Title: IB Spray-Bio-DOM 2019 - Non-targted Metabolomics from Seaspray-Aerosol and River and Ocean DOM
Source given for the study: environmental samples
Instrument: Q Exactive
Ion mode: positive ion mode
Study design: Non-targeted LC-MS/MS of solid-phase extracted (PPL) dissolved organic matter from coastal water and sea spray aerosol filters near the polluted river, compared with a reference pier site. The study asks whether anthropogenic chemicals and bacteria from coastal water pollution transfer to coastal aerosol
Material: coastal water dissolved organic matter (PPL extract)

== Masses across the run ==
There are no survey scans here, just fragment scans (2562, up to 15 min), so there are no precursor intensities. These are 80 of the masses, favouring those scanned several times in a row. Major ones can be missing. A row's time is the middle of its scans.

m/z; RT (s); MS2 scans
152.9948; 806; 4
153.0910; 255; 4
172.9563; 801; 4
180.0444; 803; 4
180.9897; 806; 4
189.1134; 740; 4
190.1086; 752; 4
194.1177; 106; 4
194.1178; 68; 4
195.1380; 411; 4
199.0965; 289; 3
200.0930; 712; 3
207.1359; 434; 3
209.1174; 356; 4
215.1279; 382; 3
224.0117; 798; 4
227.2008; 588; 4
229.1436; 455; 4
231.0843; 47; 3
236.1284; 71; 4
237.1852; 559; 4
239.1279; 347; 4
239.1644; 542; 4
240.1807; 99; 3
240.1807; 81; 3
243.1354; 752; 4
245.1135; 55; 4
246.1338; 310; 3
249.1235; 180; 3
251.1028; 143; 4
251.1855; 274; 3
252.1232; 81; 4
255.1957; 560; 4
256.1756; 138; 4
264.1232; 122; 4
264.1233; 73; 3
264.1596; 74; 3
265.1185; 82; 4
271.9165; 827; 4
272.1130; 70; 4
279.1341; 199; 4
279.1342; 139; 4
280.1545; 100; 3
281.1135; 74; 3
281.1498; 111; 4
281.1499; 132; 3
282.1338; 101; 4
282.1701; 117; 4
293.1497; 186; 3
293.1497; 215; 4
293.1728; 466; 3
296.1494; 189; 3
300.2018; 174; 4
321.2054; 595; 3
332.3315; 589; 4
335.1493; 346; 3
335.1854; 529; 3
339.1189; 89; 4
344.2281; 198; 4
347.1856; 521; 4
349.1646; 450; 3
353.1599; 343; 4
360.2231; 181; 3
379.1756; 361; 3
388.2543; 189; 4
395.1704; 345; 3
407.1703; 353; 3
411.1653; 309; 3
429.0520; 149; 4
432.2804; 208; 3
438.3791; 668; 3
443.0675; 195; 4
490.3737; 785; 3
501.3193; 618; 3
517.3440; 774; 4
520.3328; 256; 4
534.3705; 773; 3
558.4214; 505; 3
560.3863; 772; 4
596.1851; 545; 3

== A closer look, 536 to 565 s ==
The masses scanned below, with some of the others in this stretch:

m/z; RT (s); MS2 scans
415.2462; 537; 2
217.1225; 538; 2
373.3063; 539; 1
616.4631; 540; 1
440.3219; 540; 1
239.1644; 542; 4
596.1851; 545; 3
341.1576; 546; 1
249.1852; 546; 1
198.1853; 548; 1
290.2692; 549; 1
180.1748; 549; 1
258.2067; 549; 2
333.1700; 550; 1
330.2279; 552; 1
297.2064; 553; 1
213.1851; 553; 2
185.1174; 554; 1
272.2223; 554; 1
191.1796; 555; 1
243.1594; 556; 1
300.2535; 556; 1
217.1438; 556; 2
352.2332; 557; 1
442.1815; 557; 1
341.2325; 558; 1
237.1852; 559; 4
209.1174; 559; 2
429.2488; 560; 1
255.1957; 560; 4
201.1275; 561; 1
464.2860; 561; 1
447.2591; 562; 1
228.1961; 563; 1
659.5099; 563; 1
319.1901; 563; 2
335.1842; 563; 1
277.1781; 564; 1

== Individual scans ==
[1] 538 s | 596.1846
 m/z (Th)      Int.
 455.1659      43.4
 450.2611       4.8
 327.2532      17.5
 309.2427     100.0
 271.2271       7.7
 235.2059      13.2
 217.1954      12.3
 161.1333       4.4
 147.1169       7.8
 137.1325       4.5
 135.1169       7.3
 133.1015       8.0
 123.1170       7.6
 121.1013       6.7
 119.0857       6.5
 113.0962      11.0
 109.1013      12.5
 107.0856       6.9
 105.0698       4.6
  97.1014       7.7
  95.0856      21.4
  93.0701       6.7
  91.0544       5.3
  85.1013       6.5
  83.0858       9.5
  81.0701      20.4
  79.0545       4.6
Mass differences fit C2H8NO4P to 455.1659. Fragments with one fitting formula: 147.1169 C11H15+, 135.1169 C10H15+, 133.1015 C10H13+, 123.1170 C9H15+, 121.1013 C9H13+, 119.0857 C9H11+, 113.0962 C7H13O+, 109.1013 C8H13+, 107.0856 C8H11+, 97.1014 C7H13+, 95.0856 C7H11+, 93.0701 C7H9+, 91.0544 C7H7+, 85.1013 C6H13+, 83.0858 C6H11+, 81.0701 C6H9+.

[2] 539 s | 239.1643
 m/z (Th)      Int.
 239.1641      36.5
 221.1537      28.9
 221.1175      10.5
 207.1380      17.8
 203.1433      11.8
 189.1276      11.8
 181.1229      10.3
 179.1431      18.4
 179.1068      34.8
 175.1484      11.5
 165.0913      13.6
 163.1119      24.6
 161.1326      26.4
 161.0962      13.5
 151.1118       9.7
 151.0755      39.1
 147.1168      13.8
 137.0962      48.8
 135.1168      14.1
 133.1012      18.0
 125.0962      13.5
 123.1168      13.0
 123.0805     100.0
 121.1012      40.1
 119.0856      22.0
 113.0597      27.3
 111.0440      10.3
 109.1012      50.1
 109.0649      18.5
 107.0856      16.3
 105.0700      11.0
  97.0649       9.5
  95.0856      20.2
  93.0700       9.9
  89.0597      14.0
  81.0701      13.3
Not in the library, but it fragments like Walleminone (C=C1CC(O)C(O)C(C)C(=O)CC2C1CC2(C)C) offset by -14.0157 = -CH2. Likely C14H22O3, observed as [M+H]+. The scaffold is a hypothesis.
Peak formulas, by exact mass:
  m/z 81.0701 C6H9+
  m/z 93.0700 C7H9+
  m/z 95.0856 C7H11+
  m/z 97.0649 C6H9O+
  m/z 105.0700 C8H9+
  m/z 107.0856 C8H11+
  m/z 109.0649 C7H9O+
  m/z 109.1012 C8H13+
  m/z 111.0440 C6H7O2+
  m/z 119.0856 C9H11+
  m/z 121.1012 C9H13+
  m/z 123.0805 C8H11O+
  m/z 123.1168 C9H15+
  m/z 125.0962 C8H13O+
  m/z 133.1012 C10H13+
  m/z 135.1168 C10H15+
  m/z 137.0962 C9H13O+
  m/z 147.1168 C11H15+ (C3H8O3 lost)
  m/z 151.0755 C9H11O2+ (C5H12O lost)
  m/z 151.1118 C10H15O+ (C4H8O2 lost)
  m/z 161.0962 C11H13O+
  m/z 161.1326 C12H17+ (C2H6O3 lost)
  m/z 163.1119 C11H15O+ (C3H8O2 lost)
  m/z 165.0913 C10H13O2+ (C4H10O lost)
  m/z 175.1484 C13H19+ (CH2O2 + H2O lost)
  m/z 179.1068 C11H15O2+ (C3H8O lost)
  m/z 179.1431 C12H19O+ (C2H4O2 lost)
  m/z 181.1229 C11H17O2+ (C3H6O lost)
  m/z 203.1433 C14H19O+ (2 H2O lost)
  m/z 221.1537 C14H21O2+ (H2O lost)
  m/z 239.1641 precursor

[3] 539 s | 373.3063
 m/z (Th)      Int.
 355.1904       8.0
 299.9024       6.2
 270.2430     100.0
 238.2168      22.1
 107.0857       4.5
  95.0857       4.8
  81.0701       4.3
Tentative composition C20H41N2O4+.
Peak formulas, by exact mass:
  m/z 81.0701 C6H9+
  m/z 95.0857 C7H11+
  m/z 107.0857 C8H11+
  m/z 238.2168 C15H28NO+
  m/z 270.2430 C16H32NO2+

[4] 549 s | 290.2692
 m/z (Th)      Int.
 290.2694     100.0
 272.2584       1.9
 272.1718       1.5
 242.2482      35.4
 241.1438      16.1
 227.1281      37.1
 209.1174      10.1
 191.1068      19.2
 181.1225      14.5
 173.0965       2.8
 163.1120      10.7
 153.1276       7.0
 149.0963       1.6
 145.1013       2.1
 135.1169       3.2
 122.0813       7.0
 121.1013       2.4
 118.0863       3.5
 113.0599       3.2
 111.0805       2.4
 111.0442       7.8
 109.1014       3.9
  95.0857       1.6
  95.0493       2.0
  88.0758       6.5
Tentative composition C16H36NO3+.

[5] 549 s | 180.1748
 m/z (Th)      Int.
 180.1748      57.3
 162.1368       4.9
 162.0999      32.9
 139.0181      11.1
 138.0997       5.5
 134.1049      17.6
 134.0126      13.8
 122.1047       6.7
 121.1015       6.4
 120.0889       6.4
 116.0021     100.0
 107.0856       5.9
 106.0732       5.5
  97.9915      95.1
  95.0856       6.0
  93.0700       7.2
Tentative composition C12H22N+. May be an in-source fragment. Much of the strong signal is not assigned to this ion.

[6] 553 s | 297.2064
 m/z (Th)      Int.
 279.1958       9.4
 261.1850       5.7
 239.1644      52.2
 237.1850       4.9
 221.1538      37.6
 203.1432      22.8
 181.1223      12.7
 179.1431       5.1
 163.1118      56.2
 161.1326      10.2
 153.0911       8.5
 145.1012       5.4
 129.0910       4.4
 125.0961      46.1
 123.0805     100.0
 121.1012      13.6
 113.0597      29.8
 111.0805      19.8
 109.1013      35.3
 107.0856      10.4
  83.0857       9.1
Tentative composition C17H29O4+.
Peak formulas, by exact mass:
  m/z 83.0857 C6H11+
  m/z 107.0856 C8H11+
  m/z 109.1013 C8H13+
  m/z 111.0805 C7H11O+
  m/z 113.0597 C6H9O2+
  m/z 121.1012 C9H13+
  m/z 123.0805 C8H11O+
  m/z 125.0961 C8H13O+
  m/z 129.0910 C7H13O2+
  m/z 145.1012 C11H13+
  m/z 153.0911 C9H13O2+
  m/z 161.1326 C12H17+
  m/z 163.1118 C11H15O+
  m/z 179.1431 C12H19O+
  m/z 181.1223 C11H17O2+
  m/z 203.1432 C14H19O+
  m/z 221.1538 C14H21O2+ (C3H8O2 lost)
  m/z 237.1850 C15H25O2+ (C2H4O2 lost)
  m/z 239.1644 C14H23O3+ (C3H6O lost)
  m/z 261.1850 C17H25O2+ (2 H2O lost)
  m/z 279.1958 C17H27O3+ (H2O lost)

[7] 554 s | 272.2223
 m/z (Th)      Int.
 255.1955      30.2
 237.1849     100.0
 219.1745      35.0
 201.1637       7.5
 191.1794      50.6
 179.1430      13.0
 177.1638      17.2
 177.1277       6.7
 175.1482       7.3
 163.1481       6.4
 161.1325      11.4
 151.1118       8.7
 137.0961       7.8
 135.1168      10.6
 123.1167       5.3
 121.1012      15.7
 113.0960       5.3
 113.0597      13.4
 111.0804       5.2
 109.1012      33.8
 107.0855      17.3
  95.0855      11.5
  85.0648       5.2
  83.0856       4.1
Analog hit: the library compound | CC(=CC1CCC(C)C2CCC3(C)OC123)C(=O)O | [M+NH4]+ | delta +4.0313 | +H4. So [M+NH4]+ of C15H26O3. Treat the relationship as a lead only.
Peak formulas, by exact mass:
  m/z 83.0856 C6H11+
  m/z 95.0855 C7H11+
  m/z 107.0855 C8H11+
  m/z 109.1012 C8H13+
  m/z 111.0804 C7H11O+
  m/z 113.0960 C7H13O+
  m/z 121.1012 C9H13+
  m/z 123.1167 C9H15+
  m/z 135.1168 C10H15+
  m/z 161.1325 C12H17+
  m/z 163.1481 C12H19+
  m/z 175.1482 C13H19+
  m/z 177.1277 C12H17O+
  m/z 177.1638 C13H21+
  m/z 179.1430 C12H19O+
  m/z 191.1794 C14H23+
  m/z 201.1637 C15H21+
  m/z 219.1745 C15H23O+ (2 H2O + NH3 lost)
  m/z 237.1849 C15H25O2+ (H2O + NH3 lost)

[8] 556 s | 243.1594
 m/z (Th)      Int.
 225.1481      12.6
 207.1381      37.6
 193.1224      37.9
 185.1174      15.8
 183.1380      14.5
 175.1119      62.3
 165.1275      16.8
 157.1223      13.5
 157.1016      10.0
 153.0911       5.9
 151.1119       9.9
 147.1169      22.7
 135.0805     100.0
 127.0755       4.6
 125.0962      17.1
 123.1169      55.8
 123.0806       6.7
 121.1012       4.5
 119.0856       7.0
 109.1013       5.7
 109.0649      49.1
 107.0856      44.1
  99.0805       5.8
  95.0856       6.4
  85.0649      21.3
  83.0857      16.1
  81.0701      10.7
C13H23O4+; most likely C13H22O4 as [M+H]+. No structure assigned.
Peak formulas, by exact mass:
  m/z 81.0701 C6H9+
  m/z 83.0857 C6H11+
  m/z 85.0649 C5H9O+
  m/z 95.0856 C7H11+
  m/z 99.0805 C6H11O+
  m/z 107.0856 C8H11+
  m/z 109.0649 C7H9O+
  m/z 109.1013 C8H13+
  m/z 119.0856 C9H11+
  m/z 121.1012 C9H13+
  m/z 123.0806 C8H11O+
  m/z 123.1169 C9H15+
  m/z 125.0962 C8H13O+
  m/z 127.0755 C7H11O2+
  m/z 147.1169 C11H15+
  m/z 151.1119 C10H15O+ (C3H8O3 lost)
  m/z 153.0911 C9H13O2+ (C4H10O2 lost)
  m/z 157.1016 C12H13+
  m/z 157.1223 C9H17O2+ (C4H6O2 lost)
  m/z 165.1275 C11H17O+ (C2H6O3 lost)
  m/z 175.1119 C12H15O+
  m/z 183.1380 C11H19O2+ (C2H4O2 lost)
  m/z 185.1174 C10H17O3+ (C3H6O lost)
  m/z 193.1224 C12H17O2+
  m/z 207.1381 C13H19O2+ (2 H2O lost)
  m/z 225.1481 C13H21O3+ (H2O lost)

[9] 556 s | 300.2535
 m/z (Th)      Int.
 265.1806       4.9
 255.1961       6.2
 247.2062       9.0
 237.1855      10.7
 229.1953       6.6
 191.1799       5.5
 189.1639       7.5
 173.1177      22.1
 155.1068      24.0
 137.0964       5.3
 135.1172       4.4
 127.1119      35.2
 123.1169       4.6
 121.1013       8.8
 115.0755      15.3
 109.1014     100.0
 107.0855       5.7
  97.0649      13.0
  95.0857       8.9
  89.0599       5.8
C17H34NO3+; most likely C17H30O3 as [M+NH4]+. No structure assigned.
Peak formulas, by exact mass:
  m/z 95.0857 C7H11+
  m/z 97.0649 C6H9O+
  m/z 107.0855 C8H11+
  m/z 109.1014 C8H13+
  m/z 115.0755 C6H11O2+
  m/z 121.1013 C9H13+
  m/z 123.1169 C9H15+
  m/z 127.1119 C8H15O+
  m/z 135.1172 C10H15+
  m/z 137.0964 C9H13O+
  m/z 155.1068 C9H15O2+
  m/z 173.1177 C9H17O3+
  m/z 189.1639 C14H21+
  m/z 191.1799 C14H23+
  m/z 229.1953 C17H25+
  m/z 237.1855 C15H25O2+
  m/z 247.2062 C17H27O+ (2 H2O + NH3 lost)
  m/z 255.1961 C15H27O3+ (C2H7N lost)

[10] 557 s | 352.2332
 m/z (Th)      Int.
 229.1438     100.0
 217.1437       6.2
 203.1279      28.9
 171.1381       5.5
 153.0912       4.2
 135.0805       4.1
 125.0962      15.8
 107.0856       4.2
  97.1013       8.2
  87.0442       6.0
Tentative composition C16H34NO7+. This scan alone may not settle the call. Much of the strong signal is not assigned to this ion.

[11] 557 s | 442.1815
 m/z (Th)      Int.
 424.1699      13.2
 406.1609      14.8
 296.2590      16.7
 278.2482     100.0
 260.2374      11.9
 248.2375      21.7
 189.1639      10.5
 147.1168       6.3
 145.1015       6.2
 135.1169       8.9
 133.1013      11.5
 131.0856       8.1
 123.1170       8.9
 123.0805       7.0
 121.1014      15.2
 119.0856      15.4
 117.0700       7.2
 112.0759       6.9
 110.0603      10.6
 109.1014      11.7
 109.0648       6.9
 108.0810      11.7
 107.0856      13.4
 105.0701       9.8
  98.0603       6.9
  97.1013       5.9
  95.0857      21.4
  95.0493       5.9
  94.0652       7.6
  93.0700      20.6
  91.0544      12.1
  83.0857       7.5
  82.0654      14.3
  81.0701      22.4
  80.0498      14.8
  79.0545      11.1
Mass differences fit H2O to 424.1699, 2 H2O to 406.1609. Fragments with one fitting formula: 147.1168 C11H15+, 145.1015 C11H13+, 135.1169 C10H15+, 133.1013 C10H13+, 131.0856 C10H11+, 123.1170 C9H15+, 123.0805 C8H11O+, 121.1014 C9H13+, 119.0856 C9H11+, 117.0700 C9H9+, 112.0759 C6H10NO+, 110.0603 C6H8NO+, 109.1014 C8H13+, 109.0648 C7H9O+, 108.0810 C7H10N+, 107.0856 C8H11+, 105.0701 C8H9+, 98.0603 C5H8NO+, 97.1013 C7H13+, 95.0857 C7H11+, 95.0493 C6H7O+, 94.0652 C6H8N+, 93.0700 C7H9+, 91.0544 C7H7+, 83.0857 C6H11+, 82.0654 C5H8N+, 81.0701 C6H9+, 80.0498 C5H6N+, 79.0545 C6H7+. Candidate ion formulas, none certain: C21H33NO5PS+ 0.17.

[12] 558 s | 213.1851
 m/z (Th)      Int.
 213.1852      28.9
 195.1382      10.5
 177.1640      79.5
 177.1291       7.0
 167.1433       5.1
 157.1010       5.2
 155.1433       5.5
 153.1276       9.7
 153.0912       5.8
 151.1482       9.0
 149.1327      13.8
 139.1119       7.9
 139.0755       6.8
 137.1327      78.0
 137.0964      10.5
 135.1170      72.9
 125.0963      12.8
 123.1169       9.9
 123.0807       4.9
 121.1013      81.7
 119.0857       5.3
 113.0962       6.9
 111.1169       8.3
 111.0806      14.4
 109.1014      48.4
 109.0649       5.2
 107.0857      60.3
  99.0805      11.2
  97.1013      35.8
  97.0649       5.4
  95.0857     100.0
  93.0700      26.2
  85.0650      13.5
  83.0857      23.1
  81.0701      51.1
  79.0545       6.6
C13H25O2+; most likely C13H24O2 as [M+H]+. No structure assigned.
Peak formulas, by exact mass:
  m/z 79.0545 C6H7+
  m/z 81.0701 C6H9+
  m/z 83.0857 C6H11+
  m/z 85.0650 C5H9O+
  m/z 93.0700 C7H9+
  m/z 95.0857 C7H11+
  m/z 97.0649 C6H9O+
  m/z 97.1013 C7H13+
  m/z 99.0805 C6H11O+
  m/z 107.0857 C8H11+
  m/z 109.0649 C7H9O+
  m/z 109.1014 C8H13+
  m/z 111.0806 C7H11O+
  m/z 111.1169 C8H15+
  m/z 113.0962 C7H13O+
  m/z 123.1169 C9H15+ (C4H10O2 lost)
  m/z 125.0963 C8H13O+ (C5H12O lost)
  m/z 135.1170 C10H15+
  m/z 137.1327 C10H17+ (C3H8O2 lost)
  m/z 139.1119 C9H15O+ (C4H10O lost)
  m/z 149.1327 C11H17+
  m/z 151.1482 C11H19+ (C2H6O2 lost)
  m/z 153.1276 C10H17O+ (C3H8O lost)
  m/z 155.1433 C10H19O+ (C3H6O lost)
  m/z 167.1433 C11H19O+ (C2H6O lost)
  m/z 177.1640 C13H21+ (2 H2O lost)
  m/z 213.1852 precursor

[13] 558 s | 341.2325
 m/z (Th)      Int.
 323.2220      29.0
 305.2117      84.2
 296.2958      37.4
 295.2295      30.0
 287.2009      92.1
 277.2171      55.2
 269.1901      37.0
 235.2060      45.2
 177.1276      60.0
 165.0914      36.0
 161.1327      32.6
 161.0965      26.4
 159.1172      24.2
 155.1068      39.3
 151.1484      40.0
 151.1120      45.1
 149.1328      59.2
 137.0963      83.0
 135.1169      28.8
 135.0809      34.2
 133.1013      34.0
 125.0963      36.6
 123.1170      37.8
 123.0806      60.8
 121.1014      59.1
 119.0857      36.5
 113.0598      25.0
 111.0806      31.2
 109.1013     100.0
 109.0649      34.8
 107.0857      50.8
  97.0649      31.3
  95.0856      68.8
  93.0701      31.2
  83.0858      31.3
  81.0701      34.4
The ion is C19H33O5+.
Peak formulas, by exact mass:
  m/z 81.0701 C6H9+
  m/z 83.0858 C6H11+
  m/z 93.0701 C7H9+
  m/z 95.0856 C7H11+
  m/z 97.0649 C6H9O+
  m/z 107.0857 C8H11+
  m/z 109.0649 C7H9O+
  m/z 109.1013 C8H13+
  m/z 111.0806 C7H11O+
  m/z 113.0598 C6H9O2+
  m/z 119.0857 C9H11+
  m/z 121.1014 C9H13+
  m/z 123.0806 C8H11O+
  m/z 123.1170 C9H15+
  m/z 125.0963 C8H13O+
  m/z 133.1013 C10H13+
  m/z 135.0809 C9H11O+
  m/z 135.1169 C10H15+
  m/z 137.0963 C9H13O+
  m/z 149.1328 C11H17+
  m/z 151.1120 C10H15O+
  m/z 151.1484 C11H19+
  m/z 155.1068 C9H15O2+
  m/z 159.1172 C12H15+
  m/z 161.0965 C11H13O+
  m/z 161.1327 C12H17+
  m/z 165.0914 C10H13O2+
  m/z 177.1276 C12H17O+
  m/z 235.2060 C16H27O+
  m/z 269.1901 C19H25O+
  m/z 277.2171 C18H29O2+ (CH2O2 + H2O lost)
  m/z 287.2009 C19H27O2+ (3 H2O lost)
  m/z 305.2117 C19H29O3+ (2 H2O lost)
  m/z 323.2220 C19H31O4+ (H2O lost)

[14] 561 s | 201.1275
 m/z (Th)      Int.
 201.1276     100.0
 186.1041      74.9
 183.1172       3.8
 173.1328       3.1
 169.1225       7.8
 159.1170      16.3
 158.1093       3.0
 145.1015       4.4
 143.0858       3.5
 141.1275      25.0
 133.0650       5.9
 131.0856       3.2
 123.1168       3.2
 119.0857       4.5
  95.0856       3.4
The ion is C14H17O+.
Peak formulas, by exact mass:
  m/z 95.0856 C7H11+
  m/z 119.0857 C9H11+ (C5H6O lost)
  m/z 131.0856 C10H11+ (C4H6O lost)
  m/z 133.0650 C9H9O+ (C5H8 lost)
  m/z 143.0858 C11H11+ (C3H6O lost)
  m/z 145.1015 C11H13+ (C3H4O lost)
  m/z 159.1170 C12H15+ (C2H2O lost)
  m/z 173.1328 C13H17+ (CO lost)
  m/z 183.1172 C14H15+ (H2O lost)
  m/z 186.1041 C13H14O+•
  m/z 201.1276 precursor

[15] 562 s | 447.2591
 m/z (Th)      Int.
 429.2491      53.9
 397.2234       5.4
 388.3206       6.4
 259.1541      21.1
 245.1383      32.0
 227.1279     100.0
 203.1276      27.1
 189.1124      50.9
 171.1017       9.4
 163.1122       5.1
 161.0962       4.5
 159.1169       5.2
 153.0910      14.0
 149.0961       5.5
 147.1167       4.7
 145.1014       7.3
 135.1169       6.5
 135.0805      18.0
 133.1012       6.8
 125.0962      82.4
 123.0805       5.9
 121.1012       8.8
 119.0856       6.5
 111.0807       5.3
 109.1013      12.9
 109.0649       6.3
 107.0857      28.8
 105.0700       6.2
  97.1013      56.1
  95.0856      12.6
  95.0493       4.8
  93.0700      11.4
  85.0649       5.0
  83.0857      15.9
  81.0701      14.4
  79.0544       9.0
C22H39O9+; most likely C22H38O9 as [M+H]+. No structure assigned.
Peak formulas, by exact mass:
  m/z 79.0544 C6H7+
  m/z 81.0701 C6H9+
  m/z 83.0857 C6H11+
  m/z 85.0649 C5H9O+
  m/z 93.0700 C7H9+
  m/z 95.0493 C6H7O+
  m/z 95.0856 C7H11+
  m/z 97.1013 C7H13+
  m/z 105.0700 C8H9+
  m/z 107.0857 C8H11+
  m/z 109.0649 C7H9O+
  m/z 109.1013 C8H13+
  m/z 111.0807 C7H11O+
  m/z 119.0856 C9H11+
  m/z 121.1012 C9H13+
  m/z 123.0805 C8H11O+
  m/z 125.0962 C8H13O+
  m/z 133.1012 C10H13+
  m/z 135.0805 C9H11O+
  m/z 135.1169 C10H15+
  m/z 145.1014 C11H13+
  m/z 147.1167 C11H15+
  m/z 149.0961 C10H13O+
  m/z 153.0910 C9H13O2+
  m/z 159.1169 C12H15+
  m/z 161.0962 C11H13O+
  m/z 163.1122 C11H15O+
  m/z 171.1017 C9H15O3+
  m/z 189.1124 C9H17O4+
  m/z 203.1276 C10H19O4+
  m/z 227.1279 C12H19O4+
  m/z 245.1383 C12H21O5+
  m/z 259.1541 C13H23O5+
  m/z 397.2234 C21H33O7+
  m/z 429.2491 C22H37O8+ (H2O lost)

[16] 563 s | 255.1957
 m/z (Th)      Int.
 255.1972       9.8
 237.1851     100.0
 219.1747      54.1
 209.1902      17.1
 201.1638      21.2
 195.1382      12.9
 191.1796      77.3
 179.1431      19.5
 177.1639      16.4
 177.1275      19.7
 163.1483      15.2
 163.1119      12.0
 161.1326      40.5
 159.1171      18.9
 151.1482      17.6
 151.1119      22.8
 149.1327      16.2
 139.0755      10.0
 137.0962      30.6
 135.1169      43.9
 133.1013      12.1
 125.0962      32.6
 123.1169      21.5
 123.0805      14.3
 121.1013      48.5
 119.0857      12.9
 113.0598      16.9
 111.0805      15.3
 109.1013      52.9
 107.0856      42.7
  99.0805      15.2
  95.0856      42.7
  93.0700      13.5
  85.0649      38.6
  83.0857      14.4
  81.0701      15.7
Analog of FA 18:2;O; mass difference -42.0470, -C3H6. Likely C15H26O3, observed as [M+H]+. The formula is firmer than the structure.
Peak formulas, by exact mass:
  m/z 81.0701 C6H9+
  m/z 83.0857 C6H11+
  m/z 85.0649 C5H9O+
  m/z 93.0700 C7H9+
  m/z 95.0856 C7H11+
  m/z 99.0805 C6H11O+
  m/z 107.0856 C8H11+
  m/z 109.1013 C8H13+
  m/z 111.0805 C7H11O+
  m/z 119.0857 C9H11+
  m/z 121.1013 C9H13+
  m/z 123.0805 C8H11O+
  m/z 123.1169 C9H15+
  m/z 125.0962 C8H13O+
  m/z 133.1013 C10H13+
  m/z 135.1169 C10H15+
  m/z 137.0962 C9H13O+
  m/z 149.1327 C11H17+
  m/z 151.1119 C10H15O+
  m/z 151.1482 C11H19+
  m/z 159.1171 C12H15+
  m/z 161.1326 C12H17+
  m/z 163.1483 C12H19+ (C3H8O3 lost)
  m/z 177.1639 C13H21+ (C2H6O3 lost)
  m/z 179.1431 C12H19O+ (C3H8O2 lost)
  m/z 191.1796 C14H23+ (CH2O2 + H2O lost)
  m/z 195.1382 C12H19O2+ (C3H8O lost)
  m/z 201.1638 C15H21+ (3 H2O lost)
  m/z 209.1902 C14H25O+ (CH2O2 lost)
  m/z 219.1747 C15H23O+ (2 H2O lost)
  m/z 237.1851 C15H25O2+ (H2O lost)
  m/z 255.1972 precursor

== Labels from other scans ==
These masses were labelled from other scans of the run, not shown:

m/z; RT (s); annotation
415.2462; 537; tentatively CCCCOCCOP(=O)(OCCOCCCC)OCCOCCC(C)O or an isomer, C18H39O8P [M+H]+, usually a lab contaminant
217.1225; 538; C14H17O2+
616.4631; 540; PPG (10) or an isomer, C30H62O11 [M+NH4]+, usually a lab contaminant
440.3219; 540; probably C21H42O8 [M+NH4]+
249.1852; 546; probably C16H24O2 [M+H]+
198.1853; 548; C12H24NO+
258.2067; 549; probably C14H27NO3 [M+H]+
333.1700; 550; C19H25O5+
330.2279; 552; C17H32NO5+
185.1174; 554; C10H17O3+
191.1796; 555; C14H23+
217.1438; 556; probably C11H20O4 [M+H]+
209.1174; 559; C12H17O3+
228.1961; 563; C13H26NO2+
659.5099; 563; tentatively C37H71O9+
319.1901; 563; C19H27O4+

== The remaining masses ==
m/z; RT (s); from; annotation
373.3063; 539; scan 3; tentatively C20H41N2O4+
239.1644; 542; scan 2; probably C14H22O3 [M+H]+
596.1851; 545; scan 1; unknown
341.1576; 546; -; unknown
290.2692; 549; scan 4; tentatively C16H36NO3+
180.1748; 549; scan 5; tentatively C12H22N+ (the spectrum may be mixed)
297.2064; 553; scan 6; tentatively C17H29O4+
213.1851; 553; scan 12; probably C13H24O2 [M+H]+
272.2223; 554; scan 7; probably C15H26O3 [M+NH4]+
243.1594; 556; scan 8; probably C13H22O4 [M+H]+
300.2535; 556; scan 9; probably C17H30O3 [M+NH4]+
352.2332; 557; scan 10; tentatively C16H34NO7+ (the spectrum may be mixed)
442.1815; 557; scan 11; unknown
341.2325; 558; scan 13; C19H33O5+
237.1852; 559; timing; probably [M+H-H2O]+ of the molecule that gives 255.1957 (C15H26O3)
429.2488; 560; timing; probably [M+H-H2O]+ of the molecule that gives 447.2591 (C22H38O9)
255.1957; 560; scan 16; probably C15H26O3 [M+H]+
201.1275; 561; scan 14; C14H17O+
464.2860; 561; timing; probably [M+NH4]+ of the molecule that gives 447.2591 (C22H38O9)
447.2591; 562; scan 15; probably C22H38O9 [M+H]+
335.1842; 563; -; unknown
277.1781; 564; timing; probably [M+Na]+ of the molecule that gives 255.1957 (C15H26O3)

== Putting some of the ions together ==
- At 560 s, 3 masses probably come from one molecule, C15H26O3: 255.1957 [M+H]+, 277.1781 [M+Na]+ and 237.1852 [M+H-H2O]+.
- At 562 s, 3 masses probably come from one molecule, C22H38O9: 447.2591 [M+H]+, 464.2860 [M+NH4]+ and 429.2488 [M+H-H2O]+.